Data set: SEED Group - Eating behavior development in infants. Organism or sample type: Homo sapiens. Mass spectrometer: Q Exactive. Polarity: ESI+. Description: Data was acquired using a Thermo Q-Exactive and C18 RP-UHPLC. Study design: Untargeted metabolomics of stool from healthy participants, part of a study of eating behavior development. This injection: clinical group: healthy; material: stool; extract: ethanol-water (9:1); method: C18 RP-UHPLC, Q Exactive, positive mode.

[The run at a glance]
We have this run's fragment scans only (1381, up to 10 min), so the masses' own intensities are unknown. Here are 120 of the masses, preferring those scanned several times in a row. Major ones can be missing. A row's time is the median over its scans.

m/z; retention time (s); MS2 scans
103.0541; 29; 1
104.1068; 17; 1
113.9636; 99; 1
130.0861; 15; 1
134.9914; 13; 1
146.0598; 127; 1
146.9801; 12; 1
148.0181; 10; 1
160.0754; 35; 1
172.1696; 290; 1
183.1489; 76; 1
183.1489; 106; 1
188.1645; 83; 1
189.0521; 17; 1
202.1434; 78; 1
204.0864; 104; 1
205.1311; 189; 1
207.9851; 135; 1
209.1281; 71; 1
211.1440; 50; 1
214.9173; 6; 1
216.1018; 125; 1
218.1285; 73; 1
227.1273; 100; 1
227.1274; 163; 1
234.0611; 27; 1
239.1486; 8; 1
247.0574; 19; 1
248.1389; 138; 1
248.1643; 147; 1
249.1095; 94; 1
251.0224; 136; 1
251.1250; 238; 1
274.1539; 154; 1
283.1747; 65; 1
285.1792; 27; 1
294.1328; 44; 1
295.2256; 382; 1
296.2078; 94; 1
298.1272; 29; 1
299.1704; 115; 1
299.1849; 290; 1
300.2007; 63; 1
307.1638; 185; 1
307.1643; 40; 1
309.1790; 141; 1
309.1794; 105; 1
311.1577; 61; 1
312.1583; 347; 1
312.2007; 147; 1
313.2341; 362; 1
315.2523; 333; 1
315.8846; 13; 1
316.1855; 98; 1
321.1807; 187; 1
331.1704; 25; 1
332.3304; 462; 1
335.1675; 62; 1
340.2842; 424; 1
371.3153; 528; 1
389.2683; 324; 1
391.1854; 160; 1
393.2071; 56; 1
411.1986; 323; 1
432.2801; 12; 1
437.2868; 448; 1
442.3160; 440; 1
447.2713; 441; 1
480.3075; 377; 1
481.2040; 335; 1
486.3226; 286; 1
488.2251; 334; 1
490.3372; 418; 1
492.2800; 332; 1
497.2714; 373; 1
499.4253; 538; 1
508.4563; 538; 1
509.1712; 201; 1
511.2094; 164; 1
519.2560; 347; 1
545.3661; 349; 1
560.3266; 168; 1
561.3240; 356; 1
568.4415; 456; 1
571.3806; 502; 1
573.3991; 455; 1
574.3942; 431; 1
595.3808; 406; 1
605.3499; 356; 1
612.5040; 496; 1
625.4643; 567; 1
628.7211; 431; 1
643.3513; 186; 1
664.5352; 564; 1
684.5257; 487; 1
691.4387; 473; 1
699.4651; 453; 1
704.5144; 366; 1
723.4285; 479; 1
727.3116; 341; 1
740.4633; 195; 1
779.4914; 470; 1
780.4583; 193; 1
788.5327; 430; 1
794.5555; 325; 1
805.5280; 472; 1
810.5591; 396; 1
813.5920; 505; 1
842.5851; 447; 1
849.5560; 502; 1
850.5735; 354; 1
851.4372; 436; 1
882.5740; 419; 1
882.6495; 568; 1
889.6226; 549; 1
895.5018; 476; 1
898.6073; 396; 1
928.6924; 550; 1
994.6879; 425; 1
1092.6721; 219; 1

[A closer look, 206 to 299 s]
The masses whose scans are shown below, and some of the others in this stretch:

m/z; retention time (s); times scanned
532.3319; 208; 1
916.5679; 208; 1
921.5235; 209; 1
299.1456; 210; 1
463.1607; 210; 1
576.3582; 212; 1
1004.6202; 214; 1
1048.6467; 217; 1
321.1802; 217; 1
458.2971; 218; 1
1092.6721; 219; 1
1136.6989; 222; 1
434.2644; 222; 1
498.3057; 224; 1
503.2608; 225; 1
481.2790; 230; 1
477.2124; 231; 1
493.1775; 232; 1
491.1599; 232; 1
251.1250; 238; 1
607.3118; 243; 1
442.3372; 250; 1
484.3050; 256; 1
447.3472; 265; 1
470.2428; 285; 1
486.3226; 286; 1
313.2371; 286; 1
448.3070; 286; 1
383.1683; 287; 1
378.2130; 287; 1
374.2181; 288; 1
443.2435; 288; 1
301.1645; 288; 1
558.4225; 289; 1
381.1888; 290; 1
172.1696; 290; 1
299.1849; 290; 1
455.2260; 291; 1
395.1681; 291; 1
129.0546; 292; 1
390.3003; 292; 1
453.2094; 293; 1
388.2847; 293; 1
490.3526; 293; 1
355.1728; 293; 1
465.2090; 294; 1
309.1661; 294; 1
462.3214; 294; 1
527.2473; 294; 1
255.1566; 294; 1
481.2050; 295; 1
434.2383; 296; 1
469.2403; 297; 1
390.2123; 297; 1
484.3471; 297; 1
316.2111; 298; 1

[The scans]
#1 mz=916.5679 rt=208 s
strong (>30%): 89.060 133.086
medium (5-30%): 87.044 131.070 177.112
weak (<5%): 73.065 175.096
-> Likely OCCOCCOCCOCCOCCOCCOCCOCCOCCOCCOCCOCCOCCOCCOCCOCCOCCOCCOCCOCCO (C40H82O21, [M+NH4]+).
Peak formulas, by exact mass:
  87.044: C4H7O2+
  89.060: C4H9O2+ from *CCOCCO
  131.070: C6H11O3+
  177.112: C8H17O4+ from *CCOCCOCCOCCO
Candidates for C40H82O21 [M+NH4]+, with the chance of each:
  OCCOCCOCCOCCOCCOCCOCCOCCOCCOCCOCCOCCOCCOCCOCCOCCOCCOCCOCCOCCO (0.77)
  other (0.23)

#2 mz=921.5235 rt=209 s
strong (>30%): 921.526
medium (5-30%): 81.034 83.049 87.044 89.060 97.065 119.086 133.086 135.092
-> Comes out with scan 1, and the two masses fit one molecule, C40H82O21, as [M+NH4]+ there and [M+Na]+ here. [M+Na]+ of C40H82O21; best candidate, uncertain: OCCOCCOCCOCCOCCOCCOCCOCCOCCOCCOCCOCCOCCOCCOCCOCCOCCOCCOCCOCCO. A better scan would help confirm this.
Peak formulas, by exact mass:
  81.034: C5H5O+
  83.049: C5H7O+
  87.044: C4H7O2+
  89.060: C4H9O2+
  97.065: C6H9O+
  119.086: C9H11+
  921.526: C40H82NaO21+ precursor
Candidates for C40H82O21 [M+Na]+, with the chance of each:
  OCCOCCOCCOCCOCCOCCOCCOCCOCCOCCOCCOCCOCCOCCOCCOCCOCCOCCOCCOCCO (0.60)
  other (0.40)

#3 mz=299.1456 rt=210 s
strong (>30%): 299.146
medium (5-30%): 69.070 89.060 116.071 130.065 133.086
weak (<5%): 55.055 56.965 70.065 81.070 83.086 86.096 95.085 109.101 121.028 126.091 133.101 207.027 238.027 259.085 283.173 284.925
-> By mass alone: 116.071 C5H10NO2+, 109.101 C8H13+, 95.085 C7H11+, 89.060 C4H9O2+, 86.096 C5H12N+, 83.086 C6H11+, 81.070 C6H9+, 70.065 C4H8N+, 69.070 C5H9+, 55.055 C4H7+. Possible markers: 89.060 (polyethylene glycol unit), 86.096 (leucine or isoleucine immonium), 70.065 (proline immonium).

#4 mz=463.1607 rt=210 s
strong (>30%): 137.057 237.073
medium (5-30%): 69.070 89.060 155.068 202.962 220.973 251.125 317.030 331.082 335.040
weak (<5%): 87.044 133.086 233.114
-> By mass alone: 89.060 C4H9O2+, 69.070 C5H9+.

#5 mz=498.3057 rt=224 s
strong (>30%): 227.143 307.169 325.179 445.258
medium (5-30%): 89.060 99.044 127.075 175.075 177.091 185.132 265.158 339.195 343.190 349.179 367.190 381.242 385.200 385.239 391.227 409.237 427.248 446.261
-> Ion C26H44NO8+, likely [M+NH4]+ of C26H40O8; structure open.
Peak formulas, by exact mass:
  89.060: C4H9O2+
  99.044: C5H7O2+
  127.075: C7H11O2+
  175.075: C11H11O2+
  177.091: C11H13O2+
  185.132: C14H17+
  227.143: C16H19O+
  265.158: C19H21O+
  367.190: C23H27O4+
  381.242: C25H33O3+
  385.200: C23H29O5+
  385.239: C24H33O4+
  409.237: C26H33O4+
  427.248: C26H35O5+
  445.258: C26H37O6+ (2 H2O + NH3 lost)

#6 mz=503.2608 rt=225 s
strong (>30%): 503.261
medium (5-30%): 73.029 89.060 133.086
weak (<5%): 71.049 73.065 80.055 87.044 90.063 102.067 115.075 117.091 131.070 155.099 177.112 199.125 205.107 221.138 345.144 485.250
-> Comes out with scan 5, and together they fit one molecule, C26H40O8, as [M+NH4]+ there and [M+Na]+ here. So this ion is probably C26H40NaO8+.
Peak formulas, by exact mass:
  73.029: C3H5O2+
  73.065: C4H9O+
  87.044: C4H7O2+
  89.060: C4H9O2+
  115.075: C6H11O2+
  177.112: C8H17O4+
  485.250: C26H38NaO7+ (H2O lost)
  503.261: C26H40NaO8+ precursor

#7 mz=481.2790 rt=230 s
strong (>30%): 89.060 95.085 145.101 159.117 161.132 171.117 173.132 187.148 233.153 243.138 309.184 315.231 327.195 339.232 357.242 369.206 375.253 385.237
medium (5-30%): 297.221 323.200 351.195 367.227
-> Best ion formula, uncertain: C26H41O8+.
Peak formulas, by exact mass:
  89.060: C4H9O2+
  95.085: C7H11+
  145.101: C11H13+
  159.117: C12H15+
  161.132: C12H17+
  171.117: C13H15+
  173.132: C13H17+
  187.148: C14H19+
  233.153: C15H21O2+
  243.138: C16H19O2+
  297.221: C21H29O+
  315.231: C21H31O2+
  339.232: C23H31O2+
  351.195: C23H27O3+
  357.242: C23H33O3+
  367.227: C24H31O3+
  369.206: C23H29O4+
  375.253: C23H35O4+
  385.237: C24H33O4+

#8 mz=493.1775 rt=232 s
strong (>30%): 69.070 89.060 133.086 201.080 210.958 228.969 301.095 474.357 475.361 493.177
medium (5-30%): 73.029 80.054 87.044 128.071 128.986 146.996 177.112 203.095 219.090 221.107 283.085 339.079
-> By mass alone: 128.071 C6H10NO2+, 89.060 C4H9O2+, 87.044 C4H7O2+, 73.029 C3H5O2+, 69.070 C5H9+. Possible markers: 89.060 (polyethylene glycol unit).

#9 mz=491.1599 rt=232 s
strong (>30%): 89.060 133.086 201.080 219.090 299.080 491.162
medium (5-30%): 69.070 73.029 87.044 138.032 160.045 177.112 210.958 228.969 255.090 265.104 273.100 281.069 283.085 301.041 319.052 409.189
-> By mass alone: 89.060 C4H9O2+, 87.044 C4H7O2+, 73.029 C3H5O2+, 69.070 C5H9+. Possible markers: 89.060 (polyethylene glycol unit).

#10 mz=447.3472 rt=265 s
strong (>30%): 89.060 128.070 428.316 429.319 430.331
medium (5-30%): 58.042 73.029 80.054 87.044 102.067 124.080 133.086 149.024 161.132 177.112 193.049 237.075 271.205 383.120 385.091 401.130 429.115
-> Best ion formula, uncertain: C28H47O4+. This spectrum alone may not be enough to confirm it. Some main peaks are unassigned, so the spectrum may be mixed.

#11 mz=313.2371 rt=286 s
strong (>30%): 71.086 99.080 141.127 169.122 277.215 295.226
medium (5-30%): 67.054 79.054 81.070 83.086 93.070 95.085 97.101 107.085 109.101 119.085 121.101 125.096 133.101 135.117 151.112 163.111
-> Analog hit: FA 18:2;O | [M+H]+ | delta +15.9949 | +O. Ion C18H33O4+, neutral C18H32O4. The link is tentative.
Peak formulas, by exact mass:
  67.054: C5H7+
  71.086: C5H11+
  79.054: C6H7+
  81.070: C6H9+
  83.086: C6H11+
  93.070: C7H9+
  95.085: C7H11+
  97.101: C7H13+
  99.080: C6H11O+
  107.085: C8H11+
  109.101: C8H13+
  119.085: C9H11+
  121.101: C9H13+
  125.096: C8H13O+
  135.117: C10H15+
  151.112: C10H15O+
  163.111: C11H15O+
  169.122: C10H17O2+
  277.215: C18H29O2+ (2 H2O lost)
  295.226: C18H31O3+ (H2O lost)

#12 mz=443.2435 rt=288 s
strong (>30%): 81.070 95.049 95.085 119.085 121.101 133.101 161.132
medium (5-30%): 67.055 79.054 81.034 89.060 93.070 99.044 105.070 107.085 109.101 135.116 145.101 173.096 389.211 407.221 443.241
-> Mass differences fit 2 H2O to 407.221, 3 H2O to 389.211. By mass alone: 161.132 C12H17+, 145.101 C11H13+, 135.116 C10H15+, 121.101 C9H13+, 119.085 C9H11+, 109.101 C8H13+, 107.085 C8H11+, 105.070 C8H9+, 99.044 C5H7O2+, 95.085 C7H11+, 95.049 C6H7O+, 93.070 C7H9+, 89.060 C4H9O2+, 81.070 C6H9+, 81.034 C5H5O+, 79.054 C6H7+, 67.055 C5H7+. Possible markers: 89.060 (polyethylene glycol unit). Candidate ion formulas, none certain: C27H31N4O2+, score 0.34.

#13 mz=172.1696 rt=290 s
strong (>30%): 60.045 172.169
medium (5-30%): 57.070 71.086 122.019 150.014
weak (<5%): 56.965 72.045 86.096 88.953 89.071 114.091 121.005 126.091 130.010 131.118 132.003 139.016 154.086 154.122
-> Ion C10H22NO+, likely [M+H]+ of C10H21NO; structure open. Likely class: Carboxylic acids and derivatives.
Peak formulas, by exact mass:
  57.070: C4H9+
  60.045: C2H6NO+
  71.086: C5H11+
  86.096: C5H12N+ (C5H10O lost)
  114.091: C6H12NO+ (C4H10 lost)
  172.169: C10H22NO+ precursor
Candidates for C10H21NO [M+H]+, with the chance of each:
  N-octylacetamide, CCCCCCCCNC(C)=O (0.18)
  N-(6-methylheptyl)acetamide, CC(=O)NCCCCCC(C)C (0.04)
  CCC(C)CCCCNC(C)=O (in silico) (0.03)
  other (0.75)

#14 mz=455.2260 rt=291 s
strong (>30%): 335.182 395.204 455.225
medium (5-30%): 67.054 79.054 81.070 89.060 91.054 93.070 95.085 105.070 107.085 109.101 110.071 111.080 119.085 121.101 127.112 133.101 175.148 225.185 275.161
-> Ion C21H36NaO9+, likely [M+Na]+ of C21H36O9; structure open. Likely class: Carboxylic acids and derivatives.
Peak formulas, by exact mass:
  67.054: C5H7+
  79.054: C6H7+
  81.070: C6H9+
  89.060: C4H9O2+
  91.054: C7H7+
  93.070: C7H9+
  95.085: C7H11+
  105.070: C8H9+
  107.085: C8H11+
  109.101: C8H13+
  111.080: C7H11O+
  119.085: C9H11+
  121.101: C9H13+
  127.112: C8H15O+
  175.148: C13H19+
  225.185: C14H25O2+
  275.161: C15H24NaO3+
  335.182: C17H28NaO5+
  395.204: C19H32NaO7+ (C2H4O2 lost)
  455.225: C21H36NaO9+ precursor

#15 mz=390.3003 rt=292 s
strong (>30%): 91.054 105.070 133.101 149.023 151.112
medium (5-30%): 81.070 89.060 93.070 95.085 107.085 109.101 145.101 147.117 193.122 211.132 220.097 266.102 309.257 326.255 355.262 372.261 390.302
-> Ion formula C24H40NO3+; adduct and structure open.
Peak formulas, by exact mass:
  81.070: C6H9+
  91.054: C7H7+
  93.070: C7H9+
  95.085: C7H11+
  105.070: C8H9+
  107.085: C8H11+
  109.101: C8H13+
  145.101: C11H13+
  147.117: C11H15+
  149.023: C8H5O3+
  151.112: C10H15O+
  193.122: C12H17O2+
  211.132: C12H19O3+
  220.097: C12H14NO3+
  309.257: C23H33+
  355.262: C24H35O2+ (H2O + NH3 lost)
  390.302: C24H40NO3+ precursor

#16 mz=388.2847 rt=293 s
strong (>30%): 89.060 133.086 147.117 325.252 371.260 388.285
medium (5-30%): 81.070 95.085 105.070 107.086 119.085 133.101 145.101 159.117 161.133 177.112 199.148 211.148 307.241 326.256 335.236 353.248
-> Ion formula C24H38NO3+; adduct and structure open. Likely class: Steroids and steroid derivatives.
Peak formulas, by exact mass:
  81.070: C6H9+
  95.085: C7H11+
  105.070: C8H9+
  107.086: C8H11+
  119.085: C9H11+
  145.101: C11H13+
  147.117: C11H15+
  159.117: C12H15+
  161.133: C12H17+
  199.148: C15H19+
  211.148: C16H19+
  307.241: C23H31+
  325.252: C23H33O+ (CH5NO2 lost)
  335.236: C24H31O+ (2 H2O + NH3 lost)
  353.248: C24H33O2+ (H2O + NH3 lost)
  388.285: C24H38NO3+ precursor

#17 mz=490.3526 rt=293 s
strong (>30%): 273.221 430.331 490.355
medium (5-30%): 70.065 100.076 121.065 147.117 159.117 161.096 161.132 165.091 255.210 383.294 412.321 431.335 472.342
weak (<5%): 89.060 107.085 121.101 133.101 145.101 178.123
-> Ion formula C29H48NO5+; adduct and structure open. Likely class: Steroids and steroid derivatives.
Peak formulas, by exact mass:
  70.065: C4H8N+
  100.076: C5H10NO+
  107.085: C8H11+
  121.065: C8H9O+
  121.101: C9H13+
  147.117: C11H15+
  159.117: C12H15+
  161.096: C11H13O+
  161.132: C12H17+
  165.091: C10H13O2+
  178.123: C11H16NO+
  255.210: C19H27+
  273.221: C19H29O+
  383.294: C26H39O2+
  412.321: C27H42NO2+ (C2H6O3 lost)
  430.331: C27H44NO3+ (C2H4O2 lost)
  472.342: C29H46NO4+ (H2O lost)
  490.355: C29H48NO5+ precursor

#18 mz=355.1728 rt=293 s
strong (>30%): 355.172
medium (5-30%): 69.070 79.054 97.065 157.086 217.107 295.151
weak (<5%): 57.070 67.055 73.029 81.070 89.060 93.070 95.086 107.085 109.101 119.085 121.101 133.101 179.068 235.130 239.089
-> Ion C16H28NaO7+, likely [M+Na]+ of C16H28O7; structure open.
Peak formulas, by exact mass:
  57.070: C4H9+
  67.055: C5H7+
  69.070: C5H9+
  73.029: C3H5O2+
  79.054: C6H7+
  81.070: C6H9+
  89.060: C4H9O2+
  93.070: C7H9+
  95.086: C7H11+
  97.065: C6H9O+
  107.085: C8H11+
  109.101: C8H13+
  119.085: C9H11+
  121.101: C9H13+
  157.086: C8H13O3+
  179.068: C8H12NaO3+
  217.107: C10H17O5+
  235.130: C12H20NaO3+
  239.089: C10H16NaO5+
  295.151: C14H24NaO5+ (C2H4O2 lost)
  355.172: C16H28NaO7+ precursor

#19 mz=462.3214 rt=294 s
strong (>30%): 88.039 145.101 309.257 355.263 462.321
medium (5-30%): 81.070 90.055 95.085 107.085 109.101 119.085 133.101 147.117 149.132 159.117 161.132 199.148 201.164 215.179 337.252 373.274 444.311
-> Ion formula C27H44NO5+; adduct and structure open.
Peak formulas, by exact mass:
  81.070: C6H9+
  88.039: C3H6NO2+
  90.055: C3H8NO2+
  95.085: C7H11+
  107.085: C8H11+
  109.101: C8H13+
  119.085: C9H11+
  145.101: C11H13+
  147.117: C11H15+
  149.132: C11H17+
  159.117: C12H15+
  161.132: C12H17+
  199.148: C15H19+
  201.164: C15H21+
  215.179: C16H23+
  309.257: C23H33+
  337.252: C24H33O+
  355.263: C24H35O2+
  373.274: C24H37O3+ (C3H7NO2 lost)
  444.311: C27H42NO4+ (H2O lost)
  462.321: C27H44NO5+ precursor

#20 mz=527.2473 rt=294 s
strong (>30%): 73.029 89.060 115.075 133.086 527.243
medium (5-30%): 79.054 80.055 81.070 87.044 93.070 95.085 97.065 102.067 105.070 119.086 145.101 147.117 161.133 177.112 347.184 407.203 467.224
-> Mass differences fit C6H12O6 to 347.184. By mass alone: 161.133 C12H17+, 147.117 C11H15+, 145.101 C11H13+, 119.086 C9H11+, 115.075 C6H11O2+, 105.070 C8H9+, 97.065 C6H9O+, 95.085 C7H11+, 93.070 C7H9+, 89.060 C4H9O2+, 87.044 C4H7O2+, 81.070 C6H9+, 79.054 C6H7+, 73.029 C3H5O2+. Possible markers: 89.060 (polyethylene glycol unit). Candidate ion formulas, none certain: C24H40NaO11+, score 0.10.

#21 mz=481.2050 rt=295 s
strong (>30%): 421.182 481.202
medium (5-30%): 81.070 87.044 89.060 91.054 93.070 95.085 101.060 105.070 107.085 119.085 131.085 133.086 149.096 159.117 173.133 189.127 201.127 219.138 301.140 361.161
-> Ion C22H34NaO10+, likely [M+Na]+ of C22H34O10; structure open.
Peak formulas, by exact mass:
  81.070: C6H9+
  87.044: C4H7O2+
  89.060: C4H9O2+
  91.054: C7H7+
  93.070: C7H9+
  95.085: C7H11+
  101.060: C5H9O2+
  105.070: C8H9+
  107.085: C8H11+
  119.085: C9H11+
  131.085: C10H11+
  149.096: C10H13O+
  159.117: C12H15+
  173.133: C13H17+
  189.127: C13H17O+
  201.127: C14H17O+
  219.138: C14H19O2+
  301.140: C16H22NaO4+
  361.161: C18H26NaO6+
  421.182: C20H30NaO8+ (C2H4O2 lost)
  481.202: C22H34NaO10+ precursor

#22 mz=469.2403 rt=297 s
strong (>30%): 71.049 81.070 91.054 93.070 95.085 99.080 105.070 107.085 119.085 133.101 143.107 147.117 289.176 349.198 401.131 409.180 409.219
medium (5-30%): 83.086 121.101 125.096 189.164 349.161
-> Mass differences fit C2H4O2 to 409.219, C6H12O6 to 289.176. By mass alone: 147.117 C11H15+, 143.107 C8H15O2+, 125.096 C8H13O+, 121.101 C9H13+, 119.085 C9H11+, 107.085 C8H11+, 105.070 C8H9+, 99.080 C6H11O+, 95.085 C7H11+, 93.070 C7H9+, 91.054 C7H7+, 83.086 C6H11+, 81.070 C6H9+, 71.049 C4H7O+. Possible markers: 91.054 (benzyl or tropylium). Candidate ion formulas, none certain: C22H38NaO9+, score 0.20.

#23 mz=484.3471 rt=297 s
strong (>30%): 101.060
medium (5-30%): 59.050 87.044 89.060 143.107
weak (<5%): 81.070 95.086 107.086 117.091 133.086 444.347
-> Candidate ion formulas, none certain: C23H50NO9+, score 0.58. If right, neutral C23H46O9, [M+NH4]+. Under C23H50NO9+: fragments: 143.107 C8H15O2+, 117.091 C6H13O2+, 101.060 C5H9O2+, 89.060 C4H9O2+, 87.044 C4H7O2+, 59.050 C3H7O+.

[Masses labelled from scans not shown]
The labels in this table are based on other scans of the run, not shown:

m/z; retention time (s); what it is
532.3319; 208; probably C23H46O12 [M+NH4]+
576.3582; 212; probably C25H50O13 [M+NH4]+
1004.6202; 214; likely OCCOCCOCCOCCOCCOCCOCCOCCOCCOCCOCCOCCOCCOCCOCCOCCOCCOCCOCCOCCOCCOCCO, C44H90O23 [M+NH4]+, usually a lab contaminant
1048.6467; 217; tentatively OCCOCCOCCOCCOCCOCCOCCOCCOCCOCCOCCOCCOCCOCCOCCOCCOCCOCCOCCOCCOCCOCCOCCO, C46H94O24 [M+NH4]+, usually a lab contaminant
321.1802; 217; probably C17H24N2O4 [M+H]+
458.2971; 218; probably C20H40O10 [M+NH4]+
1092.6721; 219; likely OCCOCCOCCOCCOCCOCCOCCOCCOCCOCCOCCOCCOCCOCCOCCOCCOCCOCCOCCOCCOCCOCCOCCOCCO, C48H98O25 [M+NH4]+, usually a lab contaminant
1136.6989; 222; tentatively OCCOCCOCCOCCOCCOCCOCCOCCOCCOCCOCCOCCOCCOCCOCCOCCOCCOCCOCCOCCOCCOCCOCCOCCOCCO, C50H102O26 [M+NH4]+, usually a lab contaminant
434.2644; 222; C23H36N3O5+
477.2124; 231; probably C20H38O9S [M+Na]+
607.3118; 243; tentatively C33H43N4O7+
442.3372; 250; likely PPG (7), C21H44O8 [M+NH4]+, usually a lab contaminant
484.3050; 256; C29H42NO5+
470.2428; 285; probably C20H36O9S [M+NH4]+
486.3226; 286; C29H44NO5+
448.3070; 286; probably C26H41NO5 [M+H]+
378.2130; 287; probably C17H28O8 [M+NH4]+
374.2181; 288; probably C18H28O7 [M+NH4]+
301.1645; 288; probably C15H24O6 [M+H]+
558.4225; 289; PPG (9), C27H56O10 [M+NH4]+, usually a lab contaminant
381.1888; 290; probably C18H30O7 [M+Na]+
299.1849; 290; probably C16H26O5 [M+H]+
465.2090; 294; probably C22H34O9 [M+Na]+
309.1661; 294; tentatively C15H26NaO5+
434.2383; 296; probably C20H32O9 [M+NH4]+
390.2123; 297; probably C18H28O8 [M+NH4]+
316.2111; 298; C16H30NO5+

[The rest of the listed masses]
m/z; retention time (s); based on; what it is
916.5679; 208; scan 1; likely OCCOCCOCCOCCOCCOCCOCCOCCOCCOCCOCCOCCOCCOCCOCCOCCOCCOCCOCCOCCO, C40H82O21 [M+NH4]+, usually a lab contaminant
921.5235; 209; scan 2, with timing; probably [M+Na]+ of the molecule that gives 916.5679 (C40H82O21), usually a lab contaminant
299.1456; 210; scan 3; unknown
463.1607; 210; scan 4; unknown
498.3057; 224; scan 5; probably C26H40O8 [M+NH4]+
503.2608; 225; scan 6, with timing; probably [M+Na]+ of the molecule that gives 498.3057 (C26H40O8)
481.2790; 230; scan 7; tentatively C26H41O8+
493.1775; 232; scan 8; unknown
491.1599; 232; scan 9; unknown
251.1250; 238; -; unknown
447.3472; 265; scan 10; tentatively C28H47O4+ (the spectrum may be mixed)
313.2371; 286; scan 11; probably C18H32O4 [M+H]+
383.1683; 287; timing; probably [M+Na]+ of the molecule that gives 378.2130 (C17H28O8)
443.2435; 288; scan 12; unknown
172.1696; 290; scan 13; probably C10H21NO [M+H]+
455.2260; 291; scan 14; probably C21H36O9 [M+Na]+
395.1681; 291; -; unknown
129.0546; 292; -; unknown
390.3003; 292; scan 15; C24H40NO3+
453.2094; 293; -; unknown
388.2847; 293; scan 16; C24H38NO3+
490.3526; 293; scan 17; C29H48NO5+
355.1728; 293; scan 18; probably C16H28O7 [M+Na]+
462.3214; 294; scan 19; C27H44NO5+
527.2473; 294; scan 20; unknown
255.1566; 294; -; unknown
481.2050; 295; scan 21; probably C22H34O10 [M+Na]+
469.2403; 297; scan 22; unknown
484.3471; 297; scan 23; unknown

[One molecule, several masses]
- At 208 s, 2 masses probably come from one molecule, likely OCCOCCOCCOCCOCCOCCOCCOCCOCCOCCOCCOCCOCCOCCOCCOCCOCCOCCOCCOCCO (C40H82O21), usually a lab contaminant: 916.5679 [M+NH4]+ and 921.5235 [M+Na]+.
- At 224 s, 2 masses probably come from one molecule, C26H40O8: 498.3057 [M+NH4]+ and 503.2608 [M+Na]+.
- At 287 s, 2 masses probably come from one molecule, C17H28O8: 378.2130 [M+NH4]+ and 383.1683 [M+Na]+.